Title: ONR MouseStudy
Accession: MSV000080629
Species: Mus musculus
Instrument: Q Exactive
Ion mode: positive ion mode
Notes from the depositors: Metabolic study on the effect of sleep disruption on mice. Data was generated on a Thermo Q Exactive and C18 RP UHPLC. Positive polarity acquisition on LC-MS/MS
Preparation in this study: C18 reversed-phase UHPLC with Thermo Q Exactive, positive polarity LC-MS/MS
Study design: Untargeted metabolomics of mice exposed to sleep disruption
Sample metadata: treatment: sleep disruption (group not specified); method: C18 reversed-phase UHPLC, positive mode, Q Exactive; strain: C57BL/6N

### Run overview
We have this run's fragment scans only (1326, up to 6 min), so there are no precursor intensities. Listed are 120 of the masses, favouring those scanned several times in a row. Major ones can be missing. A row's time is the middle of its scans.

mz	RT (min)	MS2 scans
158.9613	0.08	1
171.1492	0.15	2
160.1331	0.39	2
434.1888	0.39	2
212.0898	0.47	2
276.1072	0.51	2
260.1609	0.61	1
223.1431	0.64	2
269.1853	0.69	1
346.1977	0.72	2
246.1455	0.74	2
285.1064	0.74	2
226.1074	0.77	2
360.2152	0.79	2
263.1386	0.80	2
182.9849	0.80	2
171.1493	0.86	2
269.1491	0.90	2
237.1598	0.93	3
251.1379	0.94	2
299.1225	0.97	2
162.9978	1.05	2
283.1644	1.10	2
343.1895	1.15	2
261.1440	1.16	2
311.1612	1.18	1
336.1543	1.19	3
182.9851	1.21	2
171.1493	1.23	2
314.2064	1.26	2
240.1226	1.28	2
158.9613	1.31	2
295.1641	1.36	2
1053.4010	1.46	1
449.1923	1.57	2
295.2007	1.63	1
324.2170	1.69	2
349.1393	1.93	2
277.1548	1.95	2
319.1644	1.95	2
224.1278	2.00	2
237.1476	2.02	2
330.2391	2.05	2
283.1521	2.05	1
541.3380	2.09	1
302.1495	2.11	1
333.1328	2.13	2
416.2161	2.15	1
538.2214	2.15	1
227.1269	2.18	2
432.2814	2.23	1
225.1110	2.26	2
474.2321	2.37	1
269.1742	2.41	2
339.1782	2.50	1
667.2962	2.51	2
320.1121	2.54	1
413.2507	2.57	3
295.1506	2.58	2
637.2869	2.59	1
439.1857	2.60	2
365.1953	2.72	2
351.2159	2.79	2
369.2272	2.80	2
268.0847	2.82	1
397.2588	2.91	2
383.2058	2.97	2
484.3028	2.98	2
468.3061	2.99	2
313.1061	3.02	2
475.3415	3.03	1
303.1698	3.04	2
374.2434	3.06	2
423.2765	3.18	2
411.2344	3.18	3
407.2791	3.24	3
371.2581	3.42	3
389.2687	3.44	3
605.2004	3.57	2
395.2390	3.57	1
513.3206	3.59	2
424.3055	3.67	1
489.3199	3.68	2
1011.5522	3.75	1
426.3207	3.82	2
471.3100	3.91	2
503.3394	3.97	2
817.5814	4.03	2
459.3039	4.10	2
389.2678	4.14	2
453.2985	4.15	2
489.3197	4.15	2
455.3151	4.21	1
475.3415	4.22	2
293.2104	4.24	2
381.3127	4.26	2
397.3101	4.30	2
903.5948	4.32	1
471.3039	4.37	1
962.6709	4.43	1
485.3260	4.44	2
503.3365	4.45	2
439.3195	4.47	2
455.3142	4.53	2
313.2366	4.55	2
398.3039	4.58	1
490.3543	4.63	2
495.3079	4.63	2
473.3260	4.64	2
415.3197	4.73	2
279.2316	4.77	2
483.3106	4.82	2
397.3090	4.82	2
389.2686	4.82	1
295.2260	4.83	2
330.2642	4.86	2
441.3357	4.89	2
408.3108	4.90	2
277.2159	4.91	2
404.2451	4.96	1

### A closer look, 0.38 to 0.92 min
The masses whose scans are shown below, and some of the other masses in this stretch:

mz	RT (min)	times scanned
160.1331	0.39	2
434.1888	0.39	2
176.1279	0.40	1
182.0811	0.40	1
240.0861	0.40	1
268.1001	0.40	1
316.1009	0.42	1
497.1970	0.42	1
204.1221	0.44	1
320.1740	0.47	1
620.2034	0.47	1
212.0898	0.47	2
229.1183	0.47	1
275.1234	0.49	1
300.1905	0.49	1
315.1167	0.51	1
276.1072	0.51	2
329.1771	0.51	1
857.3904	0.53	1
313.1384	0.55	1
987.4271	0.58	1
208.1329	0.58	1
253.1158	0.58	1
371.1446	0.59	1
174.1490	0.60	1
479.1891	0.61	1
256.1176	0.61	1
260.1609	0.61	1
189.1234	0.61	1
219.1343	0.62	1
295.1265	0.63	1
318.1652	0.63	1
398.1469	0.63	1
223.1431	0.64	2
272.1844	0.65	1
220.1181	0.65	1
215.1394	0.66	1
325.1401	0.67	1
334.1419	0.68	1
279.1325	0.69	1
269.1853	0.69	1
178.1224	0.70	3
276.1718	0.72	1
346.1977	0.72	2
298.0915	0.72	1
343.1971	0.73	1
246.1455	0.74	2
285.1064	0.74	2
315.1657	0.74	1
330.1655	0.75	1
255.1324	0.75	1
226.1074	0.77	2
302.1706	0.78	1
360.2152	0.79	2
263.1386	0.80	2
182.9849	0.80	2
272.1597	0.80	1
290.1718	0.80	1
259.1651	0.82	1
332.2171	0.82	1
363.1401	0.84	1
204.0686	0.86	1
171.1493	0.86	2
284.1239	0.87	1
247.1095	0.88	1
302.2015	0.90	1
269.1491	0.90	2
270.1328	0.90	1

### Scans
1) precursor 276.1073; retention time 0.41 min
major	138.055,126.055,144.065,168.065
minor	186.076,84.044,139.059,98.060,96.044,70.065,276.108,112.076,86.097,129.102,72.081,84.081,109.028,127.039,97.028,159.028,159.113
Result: Composition C11H18NO7+; not identified further. Confidence 1.00. Likely class: Organooxygen compounds.
Annotated peaks: 276.108 = C11H18NO7+ precursor; 186.076 = C8H12NO4+ (loss of C3H6O3); 168.065 = C8H10NO3+ (loss of C3H8O4); 144.065 = C6H10NO3+ (loss of C5H8O4); 138.055 = C7H8NO2+ (loss of C4H10O5); 126.055 = C6H8NO2+ (loss of C5H10O5); 112.076 = C6H10NO+ (loss of C5H8O6); 98.060 = C5H8NO+ (loss of C6H10O6); 96.044 = C5H6NO+ (loss of C6H12O6); 86.097 = C5H12N+ (loss of C6H6O7); 84.044 = C4H6NO+ (loss of C7H12O6); 70.065 = C4H8N+

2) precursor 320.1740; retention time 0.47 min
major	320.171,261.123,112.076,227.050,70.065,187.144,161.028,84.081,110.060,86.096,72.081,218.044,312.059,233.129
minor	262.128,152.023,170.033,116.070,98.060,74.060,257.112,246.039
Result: Low-mass fragments fit 116.070 C5H10NO2+, 112.076 C6H10NO+, 86.096 C5H12N+, 84.081 C5H10N+, 74.060 C3H8NO+, 72.081 C4H10N+, 70.065 C4H8N+.

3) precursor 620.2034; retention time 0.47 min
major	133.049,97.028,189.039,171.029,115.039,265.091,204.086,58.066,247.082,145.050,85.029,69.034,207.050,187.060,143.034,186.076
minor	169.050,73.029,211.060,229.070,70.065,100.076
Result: Tentative composition C22H38NO19+. Confidence 0.85. Likely class: Organooxygen compounds.
Annotated peaks: 265.091 = C10H17O8+; 247.082 = C10H15O7+; 229.070 = C10H13O6+; 211.060 = C10H11O5+; 207.050 = C7H11O7+; 204.086 = C8H14NO5+; 189.039 = C7H9O6+; 187.060 = C8H11O5+; 186.076 = C8H12NO4+; 171.029 = C7H7O5+; 169.050 = C8H9O4+; 145.050 = C6H9O4+; 143.034 = C6H7O4+; 133.049 = C5H9O4+; 115.039 = C5H7O3+; 97.028 = C5H5O2+; 85.029 = C4H5O2+; 73.029 = C3H5O2+; 69.034 = C4H5O+

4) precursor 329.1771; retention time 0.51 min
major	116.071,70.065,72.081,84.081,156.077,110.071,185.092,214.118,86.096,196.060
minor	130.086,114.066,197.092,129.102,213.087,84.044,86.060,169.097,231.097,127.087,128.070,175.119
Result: Low-mass fragments fit 129.102 C6H13N2O+, 127.087 C6H11N2O+, 116.071 C5H10NO2+, 114.066 C4H8N3O+, 110.071 C5H8N3+, 86.096 C5H12N+, 86.060 C4H8NO+, 84.081 C5H10N+, 84.044 C4H6NO+, 72.081 C4H10N+, 70.065 C4H8N+.

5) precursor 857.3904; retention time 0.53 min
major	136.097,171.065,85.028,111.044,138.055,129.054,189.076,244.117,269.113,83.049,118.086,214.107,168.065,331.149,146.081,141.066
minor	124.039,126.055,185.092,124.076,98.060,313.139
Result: Low-mass fragments fit 146.081 C6H12NO3+, 141.066 C6H9N2O2+, 136.097 C5H14NO3+, 124.039 C6H6NO2+, 118.086 C5H12NO2+, 111.044 C6H7O2+, 85.028 C4H5O2+, 83.049 C5H7O+.

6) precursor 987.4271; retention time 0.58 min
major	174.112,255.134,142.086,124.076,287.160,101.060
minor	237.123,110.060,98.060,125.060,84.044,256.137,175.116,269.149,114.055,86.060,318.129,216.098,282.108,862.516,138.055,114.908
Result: Low-mass fragments fit 142.086 C7H12NO2+, 125.060 C7H9O2+, 124.076 C7H10NO+, 101.060 C5H9O2+, 98.060 C5H8NO+.

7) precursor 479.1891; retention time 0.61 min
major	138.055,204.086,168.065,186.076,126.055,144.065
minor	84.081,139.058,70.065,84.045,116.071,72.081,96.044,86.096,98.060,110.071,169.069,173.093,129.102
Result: [M+H-H2O]+ of C19H32N2O13; probably (NAG)(NAM)-None, CC(=O)NC1C(OC2C(CO)OC(O)C(NC(C)=O)C2OC(C)C(=O)O)OC(CO)C(O)C1O or a near isomer. Confidence 0.80. Likely class: Organooxygen compounds.
Annotated peaks: 204.086 = C8H14NO5+; 186.076 = C8H12NO4+; 168.065 = C8H10NO3+; 144.065 = C6H10NO3+; 138.055 = C7H8NO2+; 126.055 = C6H8NO2+; 116.071 = C5H10NO2+; 84.081 = C5H10N+; 84.045 = C4H6NO+; 70.065 = C4H8N+
Structure candidates, most likely first: (NAG)(NAM)-None, CC(=O)NC1C(OC2C(CO)OC(O)C(NC(C)=O)C2OC(C)C(=O)O)OC(CO)C(O)C1O as [M+H-H2O]+ 0.47; (NAG)(anNAM)-None, CC(=O)NC1C(OC2C3COC(O3)C(NC(C)=O)C2OC(C)C(=O)O)OC(CO)C(O)C1O as [M+H]+ 0.07; beta-MurNAc-(1->4)-GlcpNAc, CC(=O)NC1C(O)OC(CO)C(OC2OC(CO)C(O)C(OC(C)C(=O)O)C2NC(C)=O)C1O as [M+H-H2O]+ 0.07; CC(=O)NC1C(OC(=O)C(C)OC2C(O)C(CO)OC(O)C2NC(C)=O)OC(CO)C(O)C1O as [M+H-H2O]+ 0.03; other 0.36

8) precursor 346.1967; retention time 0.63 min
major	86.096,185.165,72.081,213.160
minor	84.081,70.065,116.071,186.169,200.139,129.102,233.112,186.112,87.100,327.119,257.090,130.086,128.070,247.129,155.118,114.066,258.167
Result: C15H28N3O6+; most likely C15H27N3O6 as [M+H]+. No structure assigned. Confidence 0.96. Likely class: Polypeptides.
Annotated peaks: 233.112 = C9H17N2O5+ (loss of C6H11NO); 213.160 = C11H21N2O2+ (loss of C4H7NO4); 200.139 = C9H18N3O2+ (loss of C6H10O4); 186.112 = C9H16NO3+ (loss of C6H12N2O3); 185.165 = C10H21N2O+ (loss of C5H7NO5); 129.102 = C6H13N2O+; 116.071 = C5H10NO2+; 86.096 = C5H12N+; 84.081 = C5H10N+; 72.081 = C4H10N+; 70.065 = C4H8N+
Structure candidates for C15H27N3O6 [M+H]+, most likely first: Val-Leu-Asp, CC(C)CC(NC(=O)C(N)C(C)C)C(=O)NC(CC(=O)O)C(=O)O 0.11; Val-Ile-Asp, CCC(C)C(NC(=O)C(N)C(C)C)C(=O)NC(CC(=O)O)C(=O)O 0.05; Leu-Val-Asp, CC(C)CC(N)C(=O)NC(C(=O)NC(CC(=O)O)C(=O)O)C(C)C 0.03; other 0.81

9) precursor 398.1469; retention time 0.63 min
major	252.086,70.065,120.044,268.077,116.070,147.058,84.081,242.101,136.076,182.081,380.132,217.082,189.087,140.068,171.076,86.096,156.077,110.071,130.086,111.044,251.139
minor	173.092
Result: Low-mass fragments fit 171.076 C7H11N2O3+, 136.076 C8H10NO+, 116.070 C5H10NO2+, 111.044 C6H7O2+, 110.071 C5H8N3+, 86.096 C5H12N+, 84.081 C5H10N+, 70.065 C4H8N+.

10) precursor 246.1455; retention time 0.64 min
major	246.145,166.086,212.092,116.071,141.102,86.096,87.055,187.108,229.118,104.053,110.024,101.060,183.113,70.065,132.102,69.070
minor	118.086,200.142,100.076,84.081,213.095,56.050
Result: C10H20N3O4+; most likely C10H19N3O4 as [M+H]+. No structure assigned. Confidence 0.94. Likely class: Carboxylic acids and derivatives.
Annotated peaks: 246.145 = C10H20N3O4+ precursor; 229.118 = C10H17N2O4+ (loss of NH3); 187.108 = C8H15N2O3+ (loss of C2H5NO); 183.113 = C9H15N2O2+ (loss of CH5NO2); 166.086 = C9H12NO2+; 141.102 = C7H13N2O+ (loss of C3H7NO3); 132.102 = C6H14NO2+ (loss of C4H6N2O2); 118.086 = C5H12NO2+ (loss of C5H8N2O2); 116.071 = C5H10NO2+ (loss of C5H10N2O2); 110.024 = C5H4NO2+; 101.060 = C5H9O2+ (loss of C5H11N3O2); 100.076 = C5H10NO+ (loss of C5H10N2O3); 87.055 = C3H7N2O+ (loss of C7H13NO3); 86.096 = C5H12N+ (loss of C5H8N2O4); 84.081 = C5H10N+ (loss of C5H10N2O4); 70.065 = C4H8N+ (loss of C6H12N2O4); 69.070 = C5H9+ (loss of C5H11N3O4); 56.050 = C3H6N+ (loss of C7H14N2O4)
Structure candidates for C10H19N3O4 [M+H]+, most likely first: Asparaginyl-Isoleucine, CCC(C)C(NC(=O)C(N)CC(N)=O)C(=O)O 0.18; Asn-Leu, CC(C)CC(NC(=O)C(N)CC(N)=O)C(=O)O 0.04; other 0.78

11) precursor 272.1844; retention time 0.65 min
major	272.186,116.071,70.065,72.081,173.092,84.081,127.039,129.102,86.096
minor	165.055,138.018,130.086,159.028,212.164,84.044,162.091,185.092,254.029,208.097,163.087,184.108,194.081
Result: Losses from the precursor: C2H4O2 to 212.164. Candidate ion formulas, none certain: C14H26NO4+, score 0.59. The first would be C14H25NO4 as [M+H]+. Under C14H26NO4+: assigned ions: 212.164 C12H22NO2+, 130.086 C6H12NO2+, 127.039 C6H7O3+, 116.071 C5H10NO2+, 86.096 C5H12N+, 84.081 C5H10N+, 84.044 C4H6NO+, 72.081 C4H10N+, 70.065 C4H8N+.

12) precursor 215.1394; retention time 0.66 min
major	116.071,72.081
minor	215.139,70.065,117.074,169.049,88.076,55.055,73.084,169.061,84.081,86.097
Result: Level 2: Valylproline | C10H18N2O3 | [M+H]+ | CC(C)C(N)C(=O)N1CCCC1C(=O)O.
Annotated peaks: 215.139 = C10H19N2O3+ precursor; 116.071 = C5H10NO2+ (*N1CCCC1C(=O)O); 86.097 = C5H12N+ (loss of C5H7NO3); 84.081 = C5H10N+ (loss of C5H9NO3); 72.081 = C4H10N+ valine immonium; 70.065 = C4H8N+ pyrrolinium (proline/pyrrolidine immonium); 55.055 = C4H7+ (loss of C6H12N2O3)

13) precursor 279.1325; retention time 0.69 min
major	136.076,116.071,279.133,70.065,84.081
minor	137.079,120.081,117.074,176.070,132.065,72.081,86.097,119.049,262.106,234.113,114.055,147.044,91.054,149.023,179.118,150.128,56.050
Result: Neutral formula C14H18N2O4 ([M+H]+); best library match tyrosyl-proline, SMILES NC(Cc1ccc(O)cc1)C(=O)N1CCCC1C(=O)O. Compound class: Organic acids and derivatives > Carboxylic acids and derivatives.
Annotated peaks: 279.133 = C14H19N2O4+ precursor; 234.113 = C13H16NO3+ (loss of CH3NO); 149.023 = C8H5O3+ (loss of C6H14N2O); 147.044 = C9H7O2+ (loss of C5H12N2O2); 136.076 = C8H10NO+ tyrosine immonium; 120.081 = C8H10N+ phenylalanine immonium; 119.049 = C8H7O+ (loss of C6H12N2O3); 116.071 = C5H10NO2+ (*N1CCCC1C(=O)O); 114.055 = C5H8NO2+ (*N1CCCC1C(=O)O); 91.054 = C7H7+ benzyl/tropylium; 86.097 = C5H12N+ (loss of C9H7NO4); 84.081 = C5H10N+ (loss of C9H9NO4); 72.081 = C4H10N+; 70.065 = C4H8N+ pyrrolinium (proline/pyrrolidine immonium)

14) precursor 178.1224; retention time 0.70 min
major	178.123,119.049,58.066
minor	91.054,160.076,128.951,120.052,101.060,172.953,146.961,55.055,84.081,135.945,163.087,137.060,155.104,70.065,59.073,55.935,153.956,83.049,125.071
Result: Composition C11H16NO+; not identified further. Confidence 0.99. Likely class: Benzene and substituted derivatives.
Annotated peaks: 178.123 = C11H16NO+ precursor; 119.049 = C8H7O+ (loss of C3H9N); 91.054 = C7H7+ (loss of C4H9NO); 84.081 = C5H10N+ (loss of C6H6O); 58.066 = C3H8N+ (loss of C8H8O); 55.055 = C4H7+ (loss of C7H9NO)
Structure candidates for C11H16NO [M]+, most likely first: (2-formylphenyl)methyl-trimethylazanium, C[N+](C)(C)Cc1ccccc1C=O 0.28; (3-formylphenyl)methyl-trimethylazanium, C[N+](C)(C)Cc1cccc(C=O)c1 0.22; trimethyl(phenacyl)azanium, C[N+](C)(C)CC(=O)c1ccccc1 0.10; other 0.40

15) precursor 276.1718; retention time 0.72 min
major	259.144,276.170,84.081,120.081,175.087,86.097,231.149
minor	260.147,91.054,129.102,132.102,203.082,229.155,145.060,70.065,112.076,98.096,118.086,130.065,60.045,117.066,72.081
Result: Composition C15H22N3O2+; not identified further. Confidence 1.00. Likely class: Carboxylic acids and derivatives.
Annotated peaks: 276.170 = C15H22N3O2+ precursor; 259.144 = C15H19N2O2+ (loss of NH3); 231.149 = C14H19N2O+ (loss of CH3NO); 203.082 = C11H11N2O2+ (loss of C4H11N); 175.087 = C10H11N2O+ (loss of C5H11NO); 132.102 = C6H14NO2+ (loss of C9H8N2); 130.065 = C9H8N+ (loss of C6H14N2O2); 129.102 = C6H13N2O+ (loss of C9H9NO); 120.081 = C8H10N+ (loss of C7H12N2O2); 118.086 = C5H12NO2+ (loss of C10H10N2); 117.066 = C4H9N2O2+ (loss of C11H13N); 112.076 = C6H10NO+ (loss of C9H12N2O); 98.096 = C6H12N+ (loss of C9H10N2O2); 91.054 = C7H7+ (loss of C8H15N3O2); 86.097 = C5H12N+ (loss of C10H10N2O2); 84.081 = C5H10N+ (loss of C10H12N2O2); 72.081 = C4H10N+; 70.065 = C4H8N+; 60.045 = C2H6NO+
Structure candidates for C15H21N3O2 [M+H]+, most likely first: 3-(4-aminobutyl)-6-benzylpiperazine-2,5-dione, NCCCCC1NC(=O)C(Cc2ccccc2)NC1=O 0.41; other 0.59

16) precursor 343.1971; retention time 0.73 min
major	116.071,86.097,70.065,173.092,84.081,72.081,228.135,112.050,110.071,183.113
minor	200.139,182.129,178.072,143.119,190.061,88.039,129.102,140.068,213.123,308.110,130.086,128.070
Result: C15H27N4O5+; most likely C15H26N4O5 as [M+H]+. No structure assigned. Confidence 0.96.
Annotated peaks: 213.123 = C10H17N2O3+ (loss of C5H10N2O2); 200.139 = C9H18N3O2+ (loss of C6H9NO3); 183.113 = C9H15N2O2+ (loss of C6H12N2O3); 182.129 = C9H16N3O+ (loss of C6H11NO4); 173.092 = C7H13N2O3+ (loss of C8H14N2O2); 143.119 = C7H15N2O+; 130.086 = C6H12NO2+; 129.102 = C6H13N2O+; 128.070 = C6H10NO2+; 116.071 = C5H10NO2+; 112.050 = C4H6N3O+; 110.071 = C5H8N3+; 88.039 = C3H6NO2+; 86.097 = C5H12N+; 84.081 = C5H10N+; 72.081 = C4H10N+; 70.065 = C4H8N+

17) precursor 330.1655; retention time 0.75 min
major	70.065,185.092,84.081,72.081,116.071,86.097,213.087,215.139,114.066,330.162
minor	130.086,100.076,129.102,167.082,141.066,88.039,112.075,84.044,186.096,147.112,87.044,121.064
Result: C14H24N3O6+; most likely C14H23N3O6 as [M+H]+. No structure assigned. Confidence 0.98.
Annotated peaks: 215.139 = C10H19N2O3+ (loss of C4H5NO3); 213.087 = C9H13N2O4+ (loss of C5H11NO2); 185.092 = C8H13N2O3+ (loss of C6H11NO3); 167.082 = C8H11N2O2+ (loss of C6H13NO4); 141.066 = C6H9N2O2+ (loss of C8H15NO4); 130.086 = C6H12NO2+; 129.102 = C6H13N2O+; 116.071 = C5H10NO2+; 114.066 = C4H8N3O+; 100.076 = C5H10NO+; 88.039 = C3H6NO2+; 86.097 = C5H12N+; 84.081 = C5H10N+; 72.081 = C4H10N+; 70.065 = C4H8N+

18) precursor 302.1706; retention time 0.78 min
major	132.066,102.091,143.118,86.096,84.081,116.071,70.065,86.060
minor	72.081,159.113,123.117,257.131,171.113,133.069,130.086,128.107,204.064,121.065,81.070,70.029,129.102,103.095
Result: C13H24N3O5+; most likely C13H23N3O5 as [M+H]+. No structure assigned. Confidence 0.90. Likely class: Carboxylic acids and derivatives.
Annotated peaks: 171.113 = C8H15N2O2+ (loss of C5H9NO3); 159.113 = C7H15N2O2+ (loss of C6H9NO3); 143.118 = C7H15N2O+ (loss of C6H9NO4); 132.066 = C5H10NO3+ (loss of C8H14N2O2); 130.086 = C6H12NO2+ (loss of C7H12N2O3); 128.107 = C7H14NO+ (loss of C6H10N2O4); 123.117 = C9H15+ (loss of C4H9N3O5); 116.071 = C5H10NO2+ (loss of C8H14N2O3); 102.091 = C5H12NO+; 86.096 = C5H12N+; 86.060 = C4H8NO+; 84.081 = C5H10N+; 72.081 = C4H10N+; 70.065 = C4H8N+
Structure candidates for C13H23N3O5 [M+H]+, most likely first: CC(C)CC(NC(=O)CN)C(=O)N1CC(O)CC1C(=O)O 0.26; CCC(C)C(NC(=O)CN)C(=O)N1CC(O)CC1C(=O)O (in silico) 0.06; other 0.68

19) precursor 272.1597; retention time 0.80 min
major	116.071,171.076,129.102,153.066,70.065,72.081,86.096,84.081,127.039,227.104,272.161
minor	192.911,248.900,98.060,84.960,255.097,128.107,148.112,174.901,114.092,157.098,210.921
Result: C12H22N3O4+; most likely C12H21N3O4 as [M+H]+. No structure assigned. Confidence 0.97. Likely class: Carboxylic acids and derivatives.
Annotated peaks: 272.161 = C12H22N3O4+ precursor; 227.104 = C10H15N2O4+ (loss of C2H7N); 171.076 = C7H11N2O3+ (loss of C5H11NO); 153.066 = C7H9N2O2+ (loss of C5H13NO2); 148.112 = C10H14N+ (loss of C2H8N2O4); 129.102 = C6H13N2O+ (loss of C6H9NO3); 128.107 = C7H14NO+ (loss of C5H8N2O3); 127.039 = C6H7O3+ (loss of C6H15N3O); 116.071 = C5H10NO2+ (loss of C7H12N2O2); 114.092 = C6H12NO+ (loss of C6H10N2O3); 98.060 = C5H8NO+ (loss of C7H14N2O3); 86.096 = C5H12N+ (loss of C7H10N2O4); 84.081 = C5H10N+ (loss of C7H12N2O4); 72.081 = C4H10N+; 70.065 = C4H8N+
Structure candidates for C12H21N3O4 [M+H]+, most likely first: Gly-Val-Pro, CC(C)C(NC(=O)CN)C(=O)N1CCCC1C(=O)O 0.13; CCC(C)C(NC(N)=O)C(=O)N1CCCC1C(=O)O (in silico) 0.04; other 0.83

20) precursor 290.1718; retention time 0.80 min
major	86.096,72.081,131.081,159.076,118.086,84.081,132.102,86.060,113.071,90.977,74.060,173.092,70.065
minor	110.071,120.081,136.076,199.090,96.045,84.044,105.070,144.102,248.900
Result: C12H24N3O5+; most likely C12H23N3O5 as [M+H]+. No structure assigned. Confidence 0.94.
Annotated peaks: 173.092 = C7H13N2O3+ (loss of C5H11NO2); 159.076 = C6H11N2O3+ (loss of C6H13NO2); 144.102 = C7H14NO2+ (loss of C5H10N2O3); 136.076 = C8H10NO+; 132.102 = C6H14NO2+ (loss of C6H10N2O3); 131.081 = C5H11N2O2+ (loss of C7H13NO3); 120.081 = C8H10N+; 118.086 = C5H12NO2+ (loss of C7H12N2O3); 113.071 = C5H9N2O+ (loss of C7H15NO4); 110.071 = C5H8N3+ (loss of C7H16O5); 105.070 = C8H9+; 96.045 = C5H6NO+ (loss of C7H18N2O4); 86.096 = C5H12N+; 86.060 = C4H8NO+; 84.081 = C5H10N+; 84.044 = C4H6NO+; 74.060 = C3H8NO+; 72.081 = C4H10N+; 70.065 = C4H8N+
Structure candidates for C12H23N3O5 [M+H]+, most likely first: Gly-Thr-Leu, CC(C)CC(NC(=O)C(NC(=O)CN)C(C)O)C(=O)O 0.14; Gly-Thr-Ile, CCC(C)C(NC(=O)C(NC(=O)CN)C(C)O)C(=O)O 0.03; other 0.83

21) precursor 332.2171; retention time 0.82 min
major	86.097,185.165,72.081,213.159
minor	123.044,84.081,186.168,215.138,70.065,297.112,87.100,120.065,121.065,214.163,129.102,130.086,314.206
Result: C15H30N3O5+; most likely C15H29N3O5 as [M+H]+. No structure assigned. Confidence 0.98.
Annotated peaks: 215.138 = C10H19N2O3+ (loss of C5H11NO2); 213.159 = C11H21N2O2+ (loss of C4H9NO3); 185.165 = C10H21N2O+ (loss of C5H9NO4); 123.044 = C7H7O2+; 121.065 = C8H9O+; 120.065 = C4H10NO3+; 86.097 = C5H12N+; 84.081 = C5H10N+; 72.081 = C4H10N+; 70.065 = C4H8N+
Structure candidates for C15H29N3O5 [M+H]+, most likely first: Leu-Val-Thr, CC(C)CC(N)C(=O)NC(C(=O)NC(C(=O)O)C(C)O)C(C)C 0.09; Ile-Val-Thr, CCC(C)C(N)C(=O)NC(C(=O)NC(C(=O)O)C(C)O)C(C)C 0.03; other 0.88

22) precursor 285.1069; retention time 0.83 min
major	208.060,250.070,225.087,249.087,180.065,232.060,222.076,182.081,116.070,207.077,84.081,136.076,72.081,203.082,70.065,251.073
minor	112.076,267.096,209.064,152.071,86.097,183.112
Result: Composition C12H17N2O6+; not identified further. Confidence 0.99.
Annotated peaks: 250.070 = C12H12NO5+ (loss of H2O + NH3); 249.087 = C12H13N2O4+ (loss of 2 H2O); 232.060 = C12H10NO4+ (loss of 2 H2O + NH3); 225.087 = C10H13N2O4+ (loss of C2H4O2); 222.076 = C11H12NO4+ (loss of CH5NO2); 208.060 = C10H10NO4+ (loss of C2H7NO2); 207.077 = C10H11N2O3+ (loss of C2H6O3); 203.082 = C11H11N2O2+; 183.112 = C9H15N2O2+ (loss of C3H2O4); 182.081 = C9H12NO3+ (loss of C3H5NO3); 180.065 = C9H10NO3+ (loss of C3H7NO3); 152.071 = C8H10NO2+ (loss of C4H7NO4); 136.076 = C8H10NO+ (loss of C4H7NO5); 116.070 = C5H10NO2+ (loss of C7H7NO4); 112.076 = C6H10NO+ (loss of C6H7NO5); 86.097 = C5H12N+ (loss of C7H5NO6); 84.081 = C5H10N+; 72.081 = C4H10N+; 70.065 = C4H8N+

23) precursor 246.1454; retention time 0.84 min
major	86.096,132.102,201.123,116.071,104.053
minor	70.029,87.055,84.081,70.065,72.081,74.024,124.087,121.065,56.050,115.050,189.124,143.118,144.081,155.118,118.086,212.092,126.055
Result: Level 3: related to the [M+H]+ ion of aspartylleucine, CC(C)CC(NC(=O)C(N)CC(=O)O)C(=O)O, with +HN -O (-0.9840 Da). 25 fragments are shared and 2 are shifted. So [M+H]+ of C10H19N3O4. The scaffold is a hypothesis.
Annotated peaks: 201.123 = C9H17N2O3+ (loss of CH3NO); 189.124 = C8H17N2O3+ (loss of C2H3NO); 155.118 = C8H15N2O+ (loss of C2H5NO3); 143.118 = C7H15N2O+ (loss of C3H5NO3); 132.102 = C6H14NO2+ (loss of C4H6N2O2); 116.071 = C5H10NO2+ (loss of C5H10N2O2); 115.050 = C4H7N2O2+ (loss of C6H13NO2); 87.055 = C3H7N2O+ (loss of C7H13NO3); 86.096 = C5H12N+ (loss of C5H8N2O4); 84.081 = C5H10N+ (loss of C5H10N2O4); 72.081 = C4H10N+ (loss of C6H10N2O4); 70.065 = C4H8N+ (loss of C6H12N2O4); 70.029 = C3H4NO+ (loss of C7H16N2O3); 56.050 = C3H6N+ (loss of C7H14N2O4)

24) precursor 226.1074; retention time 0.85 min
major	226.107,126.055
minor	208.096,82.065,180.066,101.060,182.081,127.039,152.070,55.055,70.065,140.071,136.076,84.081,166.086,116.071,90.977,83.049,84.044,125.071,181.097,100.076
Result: C11H16NO4+; most likely C11H15NO4 as [M+H]+. No structure assigned. Confidence 0.72.
Annotated peaks: 226.107 = C11H16NO4+ precursor; 208.096 = C11H14NO3+ (loss of H2O); 182.081 = C9H12NO3+ (loss of C2H4O); 180.066 = C9H10NO3+ (loss of C2H6O); 166.086 = C9H12NO2+ (loss of C2H4O2); 152.070 = C8H10NO2+ (loss of C3H6O2); 140.071 = C7H10NO2+ (loss of C4H6O2); 136.076 = C8H10NO+ (loss of C3H6O3); 127.039 = C6H7O3+ (loss of C5H9NO); 126.055 = C6H8NO2+ (loss of C5H8O2); 116.071 = C5H10NO2+ (loss of C6H6O2); 101.060 = C5H9O2+ (loss of C6H7NO2); 100.076 = C5H10NO+ (loss of C6H6O3); 84.081 = C5H10N+ (loss of C6H6O4); 84.044 = C4H6NO+ (loss of C7H10O3); 83.049 = C5H7O+ (loss of C6H9NO3); 82.065 = C5H8N+ (loss of C6H8O4); 70.065 = C4H8N+ (loss of C7H8O4); 55.055 = C4H7+ (loss of C7H9NO4)

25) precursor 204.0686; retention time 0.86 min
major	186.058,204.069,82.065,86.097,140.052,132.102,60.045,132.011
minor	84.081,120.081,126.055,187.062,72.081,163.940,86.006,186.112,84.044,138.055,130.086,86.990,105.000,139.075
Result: Composition C8H14NO3S+; not identified further. Confidence 0.97. Likely class: Carboxylic acids and derivatives.
Annotated peaks: 204.069 = C8H14NO3S+ precursor; 186.058 = C8H12NO2S+ (loss of H2O); 140.052 = C7H10NS+ (loss of CH2O2 + H2O); 139.075 = C8H11O2+ (loss of H3NOS); 138.055 = C7H8NO2+; 132.102 = C6H14NO2+ (loss of C2OS); 132.011 = C4H6NO2S+ (loss of C4H8O); 130.086 = C6H12NO2+ (loss of C2H2OS); 126.055 = C6H8NO2+ (loss of C2H6OS); 120.081 = C8H10N+; 105.000 = C3H5O2S+ (loss of C5H9NO); 86.990 = C3H3OS+ (loss of C5H11NO2); 86.097 = C5H12N+ (loss of C3H2O3S); 86.006 = C3H4NS+ (loss of C5H10O3); 84.081 = C5H10N+ (loss of C3H4O3S); 84.044 = C4H6NO+ (loss of C4H8O2S); 82.065 = C5H8N+ (loss of C3H6O3S); 72.081 = C4H10N+ (loss of C4H4O3S); 60.045 = C2H6NO+ (loss of C6H8O2S)

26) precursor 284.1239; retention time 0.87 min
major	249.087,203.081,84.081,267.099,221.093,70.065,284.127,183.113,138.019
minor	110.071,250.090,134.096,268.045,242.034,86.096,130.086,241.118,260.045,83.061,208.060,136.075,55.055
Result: Composition C12H18N3O5+; not identified further. Confidence 0.99.
Annotated peaks: 284.127 = C12H18N3O5+ precursor; 267.099 = C12H15N2O5+ (loss of NH3); 249.087 = C12H13N2O4+ (loss of H2O + NH3); 241.118 = C11H17N2O4+ (loss of HNCO); 221.093 = C11H13N2O3+ (loss of CH5NO2); 208.060 = C10H10NO4+ (loss of C2H8N2O); 203.081 = C11H11N2O2+; 183.113 = C9H15N2O2+ (loss of C3H3NO3); 138.019 = C6H4NO3+ (loss of C6H14N2O2); 136.075 = C8H10NO+ (loss of C4H8N2O4); 134.096 = C9H12N+ (loss of C3H6N2O5); 130.086 = C6H12NO2+ (loss of C6H6N2O3); 110.071 = C5H8N3+ (loss of C7H10O5); 86.096 = C5H12N+ (loss of C7H6N2O5); 84.081 = C5H10N+; 83.061 = C4H7N2+; 70.065 = C4H8N+; 55.055 = C4H7+

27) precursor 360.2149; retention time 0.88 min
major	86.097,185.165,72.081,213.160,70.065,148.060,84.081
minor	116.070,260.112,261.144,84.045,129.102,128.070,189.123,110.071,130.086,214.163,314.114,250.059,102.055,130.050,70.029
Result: C16H30N3O6+; most likely C16H29N3O6 as [M+H]+. No structure assigned. Confidence 0.96.
Annotated peaks: 261.144 = C11H21N2O5+ (loss of C5H9NO); 260.112 = C11H18NO6+ (loss of C5H12N2); 213.160 = C11H21N2O2+ (loss of C5H9NO4); 189.123 = C8H17N2O3+ (loss of C8H13NO3); 185.165 = C10H21N2O+ (loss of C6H9NO5); 148.060 = C5H10NO4+; 130.086 = C6H12NO2+; 129.102 = C6H13N2O+; 128.070 = C6H10NO2+; 116.070 = C5H10NO2+; 110.071 = C5H8N3+; 86.097 = C5H12N+; 84.081 = C5H10N+; 84.045 = C4H6NO+; 72.081 = C4H10N+; 70.065 = C4H8N+
Structure candidates for C16H29N3O6 [M+H]+, most likely first: Leu-Val-Glu, CC(C)CC(N)C(=O)NC(C(=O)NC(CCC(=O)O)C(=O)O)C(C)C 0.08; Val-Leu-Glu, CC(C)CC(NC(=O)C(N)C(C)C)C(=O)NC(CCC(=O)O)C(=O)O 0.06; other 0.86

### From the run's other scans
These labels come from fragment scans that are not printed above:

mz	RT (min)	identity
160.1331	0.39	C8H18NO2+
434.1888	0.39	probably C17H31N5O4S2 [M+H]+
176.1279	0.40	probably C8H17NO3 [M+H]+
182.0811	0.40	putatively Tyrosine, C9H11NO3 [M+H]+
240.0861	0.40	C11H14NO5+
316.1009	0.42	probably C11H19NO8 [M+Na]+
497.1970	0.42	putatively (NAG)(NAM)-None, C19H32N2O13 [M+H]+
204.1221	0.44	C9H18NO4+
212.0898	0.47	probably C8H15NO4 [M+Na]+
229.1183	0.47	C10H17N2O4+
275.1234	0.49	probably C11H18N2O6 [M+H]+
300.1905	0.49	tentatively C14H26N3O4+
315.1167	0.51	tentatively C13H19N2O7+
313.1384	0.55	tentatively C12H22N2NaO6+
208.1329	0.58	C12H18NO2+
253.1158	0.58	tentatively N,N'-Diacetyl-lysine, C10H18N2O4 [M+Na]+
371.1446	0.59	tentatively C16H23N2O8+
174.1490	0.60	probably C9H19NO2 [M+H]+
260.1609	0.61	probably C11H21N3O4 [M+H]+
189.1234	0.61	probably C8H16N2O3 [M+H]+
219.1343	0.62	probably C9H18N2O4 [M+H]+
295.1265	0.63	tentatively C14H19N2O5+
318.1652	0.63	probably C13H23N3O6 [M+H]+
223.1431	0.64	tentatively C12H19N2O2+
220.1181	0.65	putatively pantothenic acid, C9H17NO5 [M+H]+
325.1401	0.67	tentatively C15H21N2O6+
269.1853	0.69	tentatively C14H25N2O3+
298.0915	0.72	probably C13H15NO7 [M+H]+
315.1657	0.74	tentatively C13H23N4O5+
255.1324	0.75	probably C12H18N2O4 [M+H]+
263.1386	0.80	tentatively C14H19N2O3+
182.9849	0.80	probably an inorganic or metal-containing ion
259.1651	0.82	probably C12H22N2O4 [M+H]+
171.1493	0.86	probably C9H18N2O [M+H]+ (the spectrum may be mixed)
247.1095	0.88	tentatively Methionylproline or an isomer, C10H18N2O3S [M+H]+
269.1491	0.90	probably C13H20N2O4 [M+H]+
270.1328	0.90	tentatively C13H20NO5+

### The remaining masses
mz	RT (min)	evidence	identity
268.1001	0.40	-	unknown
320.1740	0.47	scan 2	unknown
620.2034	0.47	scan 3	tentatively C22H38NO19+
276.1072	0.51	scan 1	C11H18NO7+
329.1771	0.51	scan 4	unknown
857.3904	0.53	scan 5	unknown
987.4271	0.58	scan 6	unknown
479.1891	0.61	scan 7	likely (NAG)(NAM)-None or an isomer, C19H32N2O13 [M+H-H2O]+
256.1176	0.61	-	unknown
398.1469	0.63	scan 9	unknown
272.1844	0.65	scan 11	unknown
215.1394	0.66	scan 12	putatively Valylproline, C10H18N2O3 [M+H]+
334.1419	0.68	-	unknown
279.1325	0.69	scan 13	putatively tyrosyl-proline, C14H18N2O4 [M+H]+
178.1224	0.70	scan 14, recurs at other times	C11H16NO+ (perhaps background, or a peak's tail)
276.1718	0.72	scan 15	C15H22N3O2+
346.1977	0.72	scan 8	probably C15H27N3O6 [M+H]+
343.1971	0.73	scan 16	probably C15H26N4O5 [M+H]+
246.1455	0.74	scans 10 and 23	probably C10H19N3O4 [M+H]+
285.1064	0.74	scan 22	C12H17N2O6+
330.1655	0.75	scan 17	probably C14H23N3O6 [M+H]+
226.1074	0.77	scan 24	probably C11H15NO4 [M+H]+
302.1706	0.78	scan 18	probably C13H23N3O5 [M+H]+
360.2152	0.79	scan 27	probably C16H29N3O6 [M+H]+
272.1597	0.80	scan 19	probably C12H21N3O4 [M+H]+
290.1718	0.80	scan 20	probably C12H23N3O5 [M+H]+
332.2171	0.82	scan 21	probably C15H29N3O5 [M+H]+
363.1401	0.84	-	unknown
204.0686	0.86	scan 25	C8H14NO3S+
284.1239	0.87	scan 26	C12H18N3O5+
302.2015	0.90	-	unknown